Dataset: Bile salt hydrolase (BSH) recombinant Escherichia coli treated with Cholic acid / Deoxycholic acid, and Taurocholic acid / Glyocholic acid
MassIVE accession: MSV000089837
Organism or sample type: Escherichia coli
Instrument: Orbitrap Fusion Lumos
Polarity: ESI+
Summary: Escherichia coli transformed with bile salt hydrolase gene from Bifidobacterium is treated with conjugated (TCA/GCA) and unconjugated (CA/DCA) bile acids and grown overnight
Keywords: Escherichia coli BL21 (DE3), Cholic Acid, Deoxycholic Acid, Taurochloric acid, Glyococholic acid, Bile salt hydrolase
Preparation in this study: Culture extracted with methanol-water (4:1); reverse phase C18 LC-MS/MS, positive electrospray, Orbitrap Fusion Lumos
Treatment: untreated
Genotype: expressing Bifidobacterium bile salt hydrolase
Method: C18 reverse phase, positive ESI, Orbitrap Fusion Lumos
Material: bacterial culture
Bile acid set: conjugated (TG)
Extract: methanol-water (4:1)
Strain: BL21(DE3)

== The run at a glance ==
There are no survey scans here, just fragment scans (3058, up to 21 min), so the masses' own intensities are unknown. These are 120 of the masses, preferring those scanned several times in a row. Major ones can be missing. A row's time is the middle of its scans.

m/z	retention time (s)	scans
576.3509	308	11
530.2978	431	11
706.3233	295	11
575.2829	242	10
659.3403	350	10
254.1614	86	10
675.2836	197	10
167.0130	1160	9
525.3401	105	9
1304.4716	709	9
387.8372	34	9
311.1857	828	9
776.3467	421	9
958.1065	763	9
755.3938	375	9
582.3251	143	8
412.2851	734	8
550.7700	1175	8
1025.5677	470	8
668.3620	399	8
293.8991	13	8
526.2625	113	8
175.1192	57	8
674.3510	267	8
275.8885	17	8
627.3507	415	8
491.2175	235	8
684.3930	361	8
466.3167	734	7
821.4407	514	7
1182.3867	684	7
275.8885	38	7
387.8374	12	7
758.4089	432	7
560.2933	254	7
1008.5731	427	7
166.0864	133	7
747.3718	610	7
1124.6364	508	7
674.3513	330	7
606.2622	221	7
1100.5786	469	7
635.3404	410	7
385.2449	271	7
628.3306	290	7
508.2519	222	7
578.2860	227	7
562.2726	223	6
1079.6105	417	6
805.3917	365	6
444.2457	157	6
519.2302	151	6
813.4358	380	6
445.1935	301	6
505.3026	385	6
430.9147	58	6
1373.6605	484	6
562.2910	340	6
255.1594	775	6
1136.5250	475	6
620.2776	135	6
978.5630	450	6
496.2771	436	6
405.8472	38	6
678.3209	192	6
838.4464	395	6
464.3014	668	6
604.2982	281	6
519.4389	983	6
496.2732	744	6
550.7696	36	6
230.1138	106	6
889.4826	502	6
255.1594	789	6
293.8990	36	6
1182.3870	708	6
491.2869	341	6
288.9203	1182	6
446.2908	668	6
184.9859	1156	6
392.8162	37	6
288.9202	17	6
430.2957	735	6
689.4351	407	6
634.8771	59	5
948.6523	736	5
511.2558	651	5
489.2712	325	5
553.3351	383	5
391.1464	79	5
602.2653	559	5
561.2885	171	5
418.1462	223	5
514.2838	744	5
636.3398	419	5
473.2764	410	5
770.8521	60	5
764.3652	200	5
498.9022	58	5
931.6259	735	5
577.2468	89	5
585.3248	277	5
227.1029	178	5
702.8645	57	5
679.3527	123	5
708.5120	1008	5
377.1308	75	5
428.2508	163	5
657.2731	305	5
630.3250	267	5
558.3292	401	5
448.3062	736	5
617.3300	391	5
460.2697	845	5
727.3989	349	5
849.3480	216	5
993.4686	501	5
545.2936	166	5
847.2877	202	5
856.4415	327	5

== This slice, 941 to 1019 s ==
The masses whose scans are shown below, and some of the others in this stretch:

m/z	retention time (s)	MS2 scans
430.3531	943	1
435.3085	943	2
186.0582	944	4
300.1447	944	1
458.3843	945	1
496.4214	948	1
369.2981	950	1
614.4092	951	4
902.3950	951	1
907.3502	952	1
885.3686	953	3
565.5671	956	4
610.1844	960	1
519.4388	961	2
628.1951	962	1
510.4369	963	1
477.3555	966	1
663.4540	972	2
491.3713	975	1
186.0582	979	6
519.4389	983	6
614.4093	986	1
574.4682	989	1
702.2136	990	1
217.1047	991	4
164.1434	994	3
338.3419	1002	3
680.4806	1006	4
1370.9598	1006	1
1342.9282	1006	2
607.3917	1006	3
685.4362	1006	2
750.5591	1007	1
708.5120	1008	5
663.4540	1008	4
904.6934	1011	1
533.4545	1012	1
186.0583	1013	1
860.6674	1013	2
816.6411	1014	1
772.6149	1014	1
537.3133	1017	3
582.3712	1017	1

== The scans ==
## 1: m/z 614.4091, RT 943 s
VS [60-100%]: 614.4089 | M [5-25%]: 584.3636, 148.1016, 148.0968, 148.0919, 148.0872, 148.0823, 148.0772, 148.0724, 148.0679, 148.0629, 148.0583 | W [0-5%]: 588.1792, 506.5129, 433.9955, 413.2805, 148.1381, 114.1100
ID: No formula scored well. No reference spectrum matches.

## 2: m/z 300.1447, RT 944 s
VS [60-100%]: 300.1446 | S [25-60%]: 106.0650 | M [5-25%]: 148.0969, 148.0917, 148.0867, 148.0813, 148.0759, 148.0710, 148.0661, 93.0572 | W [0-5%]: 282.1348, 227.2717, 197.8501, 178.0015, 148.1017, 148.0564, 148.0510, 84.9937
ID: Precursor loses H2O to 282.1348. Low-mass fragments fit 106.0650 C7H8N+. No formula scored well. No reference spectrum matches.

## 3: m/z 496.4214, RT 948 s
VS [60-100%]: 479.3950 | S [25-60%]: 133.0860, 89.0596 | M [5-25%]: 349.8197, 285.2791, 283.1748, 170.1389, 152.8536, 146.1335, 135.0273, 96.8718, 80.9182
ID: Tentative composition C26H58NO7+. This spectrum alone may not be enough to confirm it.
Assigned peaks: m/z 283.1748 C12H27O7+ | m/z 479.3950 C26H55O7+ (NH3 lost)
Chance of each structure for C26H54O7 [M+NH4]+: 3,6,9,12,15,18-Hexaoxadotriacontan-1-ol, CCCCCCCCCCCCCCOCCOCCOCCOCCOCCOCCO: 27% | something else: 73%

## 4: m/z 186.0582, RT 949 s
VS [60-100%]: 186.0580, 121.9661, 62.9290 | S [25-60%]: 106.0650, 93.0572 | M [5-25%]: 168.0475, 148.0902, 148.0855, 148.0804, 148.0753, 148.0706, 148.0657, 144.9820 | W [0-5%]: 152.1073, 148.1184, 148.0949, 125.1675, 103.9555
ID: Likely metal adduct ion.

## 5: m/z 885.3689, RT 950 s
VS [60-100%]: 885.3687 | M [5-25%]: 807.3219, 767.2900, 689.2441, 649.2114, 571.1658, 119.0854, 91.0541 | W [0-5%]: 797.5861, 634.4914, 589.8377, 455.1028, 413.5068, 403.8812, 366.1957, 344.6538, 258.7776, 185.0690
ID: Tentatively CC(C)(c1ccccc1)c1ccc(OP2(=O)OCC3(CO2)COP(=O)(Oc2ccc(C(C)(C)c4ccccc4)cc2C(C)(C)c2ccccc2)OC3)c(C(C)(C)c2ccccc2)c1 (C53H58O8P2, [M+H]+).
Assigned peaks: m/z 91.0541 C7H7+ | m/z 119.0854 C9H11+ | m/z 366.1957 C20H31O4P+• | m/z 649.2114 C35H39O8P2+ | m/z 807.3219 C47H53O8P2+ (C6H6 lost) | m/z 885.3687 C53H59O8P2+ (precursor)
Chance of each structure for C53H58O8P2 [M+H]+: CC(C)(c1ccccc1)c1ccc(OP2(=O)OCC3(CO2)COP(=O)(Oc2ccc(C(C)(C)c4ccccc4)cc2C(C)(C)c2ccccc2)OC3)c(C(C)(C)c2ccccc2)c1: 65% | something else: 35%

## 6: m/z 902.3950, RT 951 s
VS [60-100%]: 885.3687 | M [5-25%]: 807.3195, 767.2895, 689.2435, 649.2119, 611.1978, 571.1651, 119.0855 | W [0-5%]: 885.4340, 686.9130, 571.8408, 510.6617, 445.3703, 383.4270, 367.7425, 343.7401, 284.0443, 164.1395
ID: Elutes with scan 5, and the two masses fit one molecule, C53H58O8P2, as [M+H]+ there and [M+NH4]+ here. The ion is then C53H62NO8P2+.
Assigned peaks: m/z 119.0855 C9H11+ | m/z 611.1978 C39H32O5P+ | m/z 689.2435 C38H43O8P2+ | m/z 767.2895 C44H49O8P2+ (C9H13N lost) | m/z 807.3195 C47H53O8P2+ (C6H9N lost) | m/z 885.3687 C53H59O8P2+ (NH3 lost)

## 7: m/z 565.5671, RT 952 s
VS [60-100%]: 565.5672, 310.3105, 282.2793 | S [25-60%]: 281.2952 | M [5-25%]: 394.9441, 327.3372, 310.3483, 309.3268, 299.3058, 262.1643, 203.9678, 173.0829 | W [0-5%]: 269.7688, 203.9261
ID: Likely N-[2-(hexadecanoylamino)ethyl]octadecanamide, CCCCCCCCCCCCCCCCCC(=O)NCCNC(=O)CCCCCCCCCCCCCCC or a close isomer (C36H72N2O2, [M+H]+).
Assigned peaks: m/z 281.2952 C18H37N2+ | m/z 282.2793 C18H36NO+ | m/z 299.3058 C18H39N2O+ | m/z 309.3268 C20H41N2+ | m/z 310.3105 C20H40NO+ | m/z 327.3372 C20H43N2O+ | m/z 565.5672 C36H73N2O2+ (precursor)

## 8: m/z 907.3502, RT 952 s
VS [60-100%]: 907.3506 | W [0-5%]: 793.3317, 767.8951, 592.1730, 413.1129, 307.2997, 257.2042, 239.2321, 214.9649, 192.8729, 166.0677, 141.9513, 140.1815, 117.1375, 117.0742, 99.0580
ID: Appears at about the same time as scan 5, and together they fit one molecule, C53H58O8P2, as [M+H]+ there and [M+Na]+ here. So this ion is probably C53H58NaO8P2+.

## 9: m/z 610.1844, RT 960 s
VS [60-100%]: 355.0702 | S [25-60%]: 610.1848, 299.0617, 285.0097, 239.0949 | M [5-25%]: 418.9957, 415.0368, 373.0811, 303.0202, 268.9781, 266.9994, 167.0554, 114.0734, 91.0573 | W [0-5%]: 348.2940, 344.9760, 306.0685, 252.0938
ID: Likely siloxane background ion.

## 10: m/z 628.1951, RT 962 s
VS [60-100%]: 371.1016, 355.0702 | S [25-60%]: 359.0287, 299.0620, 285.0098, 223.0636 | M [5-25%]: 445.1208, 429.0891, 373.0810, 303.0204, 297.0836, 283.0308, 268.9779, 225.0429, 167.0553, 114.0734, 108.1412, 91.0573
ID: Likely siloxane background ion.

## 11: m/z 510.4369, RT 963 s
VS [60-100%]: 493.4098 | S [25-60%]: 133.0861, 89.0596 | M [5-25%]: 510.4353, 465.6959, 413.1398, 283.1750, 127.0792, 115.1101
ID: Ion C27H60NO7+, likely [M+NH4]+ of C27H56O7; structure open. Class: Organooxygen compounds.
Assigned peaks: m/z 283.1750 C12H27O7+ | m/z 493.4098 C27H57O7+ (NH3 lost) | m/z 510.4353 C27H60NO7+ (precursor)
Chance of each structure for C27H56O7 [M+NH4]+: CCCCCCCCCCCCCCCOCCOCCOCCOCCOCCOCCO: 51% | something else: 49%

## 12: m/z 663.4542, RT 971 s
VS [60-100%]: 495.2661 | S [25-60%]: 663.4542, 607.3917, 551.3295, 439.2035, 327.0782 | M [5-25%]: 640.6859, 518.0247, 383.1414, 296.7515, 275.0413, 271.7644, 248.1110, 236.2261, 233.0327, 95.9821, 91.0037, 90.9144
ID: Likely Tris(2,4-di-tert-butylphenyl)phosphate, CC(C)(C)c1ccc(OP(=O)(Oc2ccc(C(C)(C)C)cc2C(C)(C)C)Oc2ccc(C(C)(C)C)cc2C(C)(C)C)c(C(C)(C)C)c1 (C42H63O4P, [M+H]+).
Assigned peaks: m/z 327.0782 C18H16O4P+ | m/z 383.1414 C22H24O4P+ | m/z 439.2035 C26H32O4P+ | m/z 495.2661 C30H40O4P+ (C12H24 lost) | m/z 551.3295 C34H48O4P+ (C8H16 lost) | m/z 607.3917 C38H56O4P+ (C4H8 lost) | m/z 663.4542 C42H64O4P+ (precursor)
Chance of each structure for C42H63O4P [M+H]+: Tris(2,4-di-tert-butylphenyl)phosphate, CC(C)(C)c1ccc(OP(=O)(Oc2ccc(C(C)(C)C)cc2C(C)(C)C)Oc2ccc(C(C)(C)C)cc2C(C)(C)C)c(C(C)(C)C)c1: 74% | tris(3,5-ditert-butylphenyl) phosphate, CC(C)(C)c1cc(OP(=O)(Oc2cc(C(C)(C)C)cc(C(C)(C)C)c2)Oc2cc(C(C)(C)C)cc(C(C)(C)C)c2)cc(C(C)(C)C)c1: 4% | something else: 22%

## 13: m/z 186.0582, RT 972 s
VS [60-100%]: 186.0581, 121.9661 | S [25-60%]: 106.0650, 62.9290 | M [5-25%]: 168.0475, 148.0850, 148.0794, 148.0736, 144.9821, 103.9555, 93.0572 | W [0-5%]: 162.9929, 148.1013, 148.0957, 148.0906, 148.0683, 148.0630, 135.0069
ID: Likely metal adduct ion.

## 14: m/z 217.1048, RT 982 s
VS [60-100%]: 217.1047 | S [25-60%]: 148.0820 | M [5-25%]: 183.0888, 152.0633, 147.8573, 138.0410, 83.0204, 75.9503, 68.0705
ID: No formula scored well. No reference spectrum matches.

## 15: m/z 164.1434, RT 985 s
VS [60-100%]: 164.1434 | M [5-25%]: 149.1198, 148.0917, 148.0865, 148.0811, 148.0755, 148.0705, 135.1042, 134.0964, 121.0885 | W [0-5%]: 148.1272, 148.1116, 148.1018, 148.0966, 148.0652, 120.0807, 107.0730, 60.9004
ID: Composition C11H18N+; not identified further.

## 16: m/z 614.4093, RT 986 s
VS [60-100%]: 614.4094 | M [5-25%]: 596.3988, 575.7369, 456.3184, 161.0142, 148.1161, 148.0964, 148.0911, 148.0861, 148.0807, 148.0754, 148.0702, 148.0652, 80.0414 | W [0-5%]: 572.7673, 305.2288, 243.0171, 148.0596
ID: Precursor loses H2O to 596.3988. No formula scored well. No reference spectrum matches.

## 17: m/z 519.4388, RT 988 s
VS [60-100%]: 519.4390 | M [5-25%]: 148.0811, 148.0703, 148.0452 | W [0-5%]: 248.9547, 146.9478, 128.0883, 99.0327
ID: No formula scored well. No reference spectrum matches.

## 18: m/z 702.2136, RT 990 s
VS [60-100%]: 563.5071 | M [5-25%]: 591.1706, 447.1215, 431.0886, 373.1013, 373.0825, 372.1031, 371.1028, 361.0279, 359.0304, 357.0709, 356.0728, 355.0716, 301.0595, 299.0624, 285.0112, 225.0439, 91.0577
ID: Likely siloxane background ion. A better scan would help confirm this.

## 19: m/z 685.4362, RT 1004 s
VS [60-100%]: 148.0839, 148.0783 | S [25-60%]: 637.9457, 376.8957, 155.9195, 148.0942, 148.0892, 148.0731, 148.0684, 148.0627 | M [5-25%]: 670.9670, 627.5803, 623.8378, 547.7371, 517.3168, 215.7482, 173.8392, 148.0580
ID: Tentative composition C42H63NaO4P+. This ion alone may not settle the call. Some main peaks are unassigned, so the spectrum may be mixed.

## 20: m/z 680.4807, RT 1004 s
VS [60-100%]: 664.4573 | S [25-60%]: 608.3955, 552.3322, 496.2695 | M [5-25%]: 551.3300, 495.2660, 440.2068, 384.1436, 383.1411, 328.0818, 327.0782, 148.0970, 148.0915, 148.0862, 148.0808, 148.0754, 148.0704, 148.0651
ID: Tentative composition C42H67NO4P+. A better scan would help confirm this.

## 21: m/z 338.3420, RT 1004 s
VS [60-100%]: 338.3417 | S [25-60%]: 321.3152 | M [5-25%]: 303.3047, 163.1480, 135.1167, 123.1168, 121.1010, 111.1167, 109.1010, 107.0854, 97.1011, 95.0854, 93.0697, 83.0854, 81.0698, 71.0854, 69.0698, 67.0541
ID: FA 22:1 amide, C22H43NO, [M+H]+ (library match).
Assigned peaks: m/z 67.0541 C5H7+ | m/z 69.0698 C5H9+ | m/z 71.0854 C5H11+ | m/z 81.0698 C6H9+ | m/z 83.0854 C6H11+ | m/z 93.0697 C7H9+ | m/z 95.0854 C7H11+ | m/z 97.1011 C7H13+ | m/z 107.0854 C8H11+ | m/z 109.1010 C8H13+ | m/z 111.1167 C8H15+ | m/z 121.1010 C9H13+ | m/z 123.1168 C9H15+ | m/z 135.1167 C10H15+ | m/z 163.1480 C12H19+ | m/z 303.3047 C22H39+ (H2O + NH3 lost) | m/z 321.3152 C22H41O+ (NH3 lost) | m/z 338.3417 C22H44NO+ (precursor)

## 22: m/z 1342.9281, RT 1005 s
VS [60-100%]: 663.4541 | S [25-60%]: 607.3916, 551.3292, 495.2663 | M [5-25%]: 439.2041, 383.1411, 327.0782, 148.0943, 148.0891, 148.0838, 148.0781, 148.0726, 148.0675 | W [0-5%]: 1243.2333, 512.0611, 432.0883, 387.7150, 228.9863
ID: Tentative composition C84H130NO8P2+. This ion alone may not settle the call. Some main peaks are unassigned, so the spectrum may be mixed.

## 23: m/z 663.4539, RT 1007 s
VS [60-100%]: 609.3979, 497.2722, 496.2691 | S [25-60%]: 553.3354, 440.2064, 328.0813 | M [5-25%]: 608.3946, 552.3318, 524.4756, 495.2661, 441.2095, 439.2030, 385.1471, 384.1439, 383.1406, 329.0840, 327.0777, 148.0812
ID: Ion C42H64O4P+, likely [M+H]+ of C42H63O4P; structure open. Some main peaks are unassigned, so the spectrum may be mixed.

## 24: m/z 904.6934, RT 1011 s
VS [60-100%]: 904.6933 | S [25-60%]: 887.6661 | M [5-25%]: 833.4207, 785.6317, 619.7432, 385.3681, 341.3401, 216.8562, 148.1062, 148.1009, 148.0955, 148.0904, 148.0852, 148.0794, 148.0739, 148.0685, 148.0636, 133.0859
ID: Tentative composition C46H98NO15+. This spectrum alone may not be enough to confirm it.

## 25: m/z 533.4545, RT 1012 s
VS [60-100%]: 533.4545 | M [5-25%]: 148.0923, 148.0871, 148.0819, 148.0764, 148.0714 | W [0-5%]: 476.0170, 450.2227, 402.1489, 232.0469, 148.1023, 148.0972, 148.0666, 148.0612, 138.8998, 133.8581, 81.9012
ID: Composition C32H62NaO4+; not identified further. This ion alone may not settle the call.

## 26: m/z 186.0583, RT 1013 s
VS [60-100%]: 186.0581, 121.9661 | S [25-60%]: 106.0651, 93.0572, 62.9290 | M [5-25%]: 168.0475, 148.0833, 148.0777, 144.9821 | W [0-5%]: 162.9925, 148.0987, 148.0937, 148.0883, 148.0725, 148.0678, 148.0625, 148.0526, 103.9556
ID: Likely metal adduct ion.

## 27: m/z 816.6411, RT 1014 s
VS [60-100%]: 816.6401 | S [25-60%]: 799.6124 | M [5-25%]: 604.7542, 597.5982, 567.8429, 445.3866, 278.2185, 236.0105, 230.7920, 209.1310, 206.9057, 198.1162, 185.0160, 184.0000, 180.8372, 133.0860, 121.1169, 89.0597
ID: Tentative composition C42H90NO13+.

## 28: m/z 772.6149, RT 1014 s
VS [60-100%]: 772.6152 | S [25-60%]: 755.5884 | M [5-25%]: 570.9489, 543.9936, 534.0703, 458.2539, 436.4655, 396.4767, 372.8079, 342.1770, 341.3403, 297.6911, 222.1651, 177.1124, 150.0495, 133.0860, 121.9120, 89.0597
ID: Tentative composition C40H86NO12+.

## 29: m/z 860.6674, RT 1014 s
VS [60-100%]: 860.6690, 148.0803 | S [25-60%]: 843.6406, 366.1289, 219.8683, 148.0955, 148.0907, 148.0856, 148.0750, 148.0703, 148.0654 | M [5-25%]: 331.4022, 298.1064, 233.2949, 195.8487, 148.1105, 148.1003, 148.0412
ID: Precursor loses NH3 to 843.6406. No formula scored well. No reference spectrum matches.

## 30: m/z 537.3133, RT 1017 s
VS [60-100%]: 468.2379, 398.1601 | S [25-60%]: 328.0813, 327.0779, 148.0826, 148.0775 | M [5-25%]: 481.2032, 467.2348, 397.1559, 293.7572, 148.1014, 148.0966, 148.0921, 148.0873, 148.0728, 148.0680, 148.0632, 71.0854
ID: Tentative composition C33H46O4P+. A better scan would help confirm this. Some main peaks are unassigned, so the spectrum may be mixed.

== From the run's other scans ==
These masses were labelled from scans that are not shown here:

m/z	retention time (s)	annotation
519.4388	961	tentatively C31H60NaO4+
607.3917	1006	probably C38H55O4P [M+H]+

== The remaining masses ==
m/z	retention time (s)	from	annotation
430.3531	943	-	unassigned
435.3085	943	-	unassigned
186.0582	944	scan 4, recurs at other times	probably a metal adduct ion (perhaps background, or a peak's tail)
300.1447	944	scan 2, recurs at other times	unassigned (perhaps background, or a peak's tail)
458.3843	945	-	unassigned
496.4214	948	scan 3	tentatively C26H58NO7+
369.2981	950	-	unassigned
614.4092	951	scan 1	unassigned
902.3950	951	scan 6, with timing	probably [M+NH4]+ of the molecule that gives 885.3686 (C53H58O8P2), usually a lab contaminant
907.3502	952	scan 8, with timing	probably [M+Na]+ of the molecule that gives 885.3686 (C53H58O8P2), usually a lab contaminant
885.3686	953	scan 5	tentatively CC(C)(c1ccccc1)c1ccc(OP2(=O)OCC3(CO2)COP(=O)(Oc2ccc(C(C)(C)c4ccccc4)cc2C(C)(C)c2ccccc2)OC3)c(C(C)(C)c2ccccc2)c1, C53H58O8P2 [M+H]+, usually a lab contaminant
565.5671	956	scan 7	likely N-[2-(hexadecanoylamino)ethyl]octadecanamide or an isomer, C36H72N2O2 [M+H]+, usually a lab contaminant
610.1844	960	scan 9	probably a siloxane background ion
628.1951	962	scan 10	probably a siloxane background ion
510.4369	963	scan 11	probably C27H56O7 [M+NH4]+
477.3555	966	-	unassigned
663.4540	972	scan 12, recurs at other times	likely Tris(2,4-di-tert-butylphenyl)phosphate, C42H63O4P [M+H]+, usually a lab contaminant (perhaps background, or a peak's tail)
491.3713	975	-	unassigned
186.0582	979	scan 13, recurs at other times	probably a metal adduct ion (perhaps background, or a peak's tail)
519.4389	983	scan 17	unassigned
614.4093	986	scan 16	unassigned
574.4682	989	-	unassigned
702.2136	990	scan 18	probably a siloxane background ion
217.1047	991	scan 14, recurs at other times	unassigned (perhaps background, or a peak's tail)
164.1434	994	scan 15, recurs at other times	probably C11H18N+ (perhaps background, or a peak's tail)
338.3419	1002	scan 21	putatively FA 22:1 amide, C22H43NO [M+H]+, usually a lab contaminant
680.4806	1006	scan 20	tentatively C42H67NO4P+
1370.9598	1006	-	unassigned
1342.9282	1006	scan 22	tentatively C84H130NO8P2+ (the spectrum may be mixed)
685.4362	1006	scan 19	tentatively C42H63NaO4P+ (the spectrum may be mixed)
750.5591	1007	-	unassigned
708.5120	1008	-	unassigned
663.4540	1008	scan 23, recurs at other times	probably C42H63O4P [M+H]+ (the spectrum may be mixed) (perhaps background, or a peak's tail)
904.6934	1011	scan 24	tentatively C46H98NO15+
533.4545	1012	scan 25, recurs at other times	probably C32H62NaO4+ (perhaps background, or a peak's tail)
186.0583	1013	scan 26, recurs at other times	probably a metal adduct ion (perhaps background, or a peak's tail)
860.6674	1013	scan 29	unassigned
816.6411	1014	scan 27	tentatively C42H90NO13+
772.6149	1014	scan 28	tentatively C40H86NO12+
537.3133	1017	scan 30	tentatively C33H46O4P+ (the spectrum may be mixed)
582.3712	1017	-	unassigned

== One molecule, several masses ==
- At 953 s, 3 masses probably come from one molecule, tentatively CC(C)(c1ccccc1)c1ccc(OP2(=O)OCC3(CO2)COP(=O)(Oc2ccc(C(C)(C)c4ccccc4)cc2C(C)(C)c2ccccc2)OC3)c(C(C)(C)c2ccccc2)c1 (C53H58O8P2), usually a lab contaminant: 885.3686 [M+H]+, 907.3502 [M+Na]+ and 902.3950 [M+NH4]+.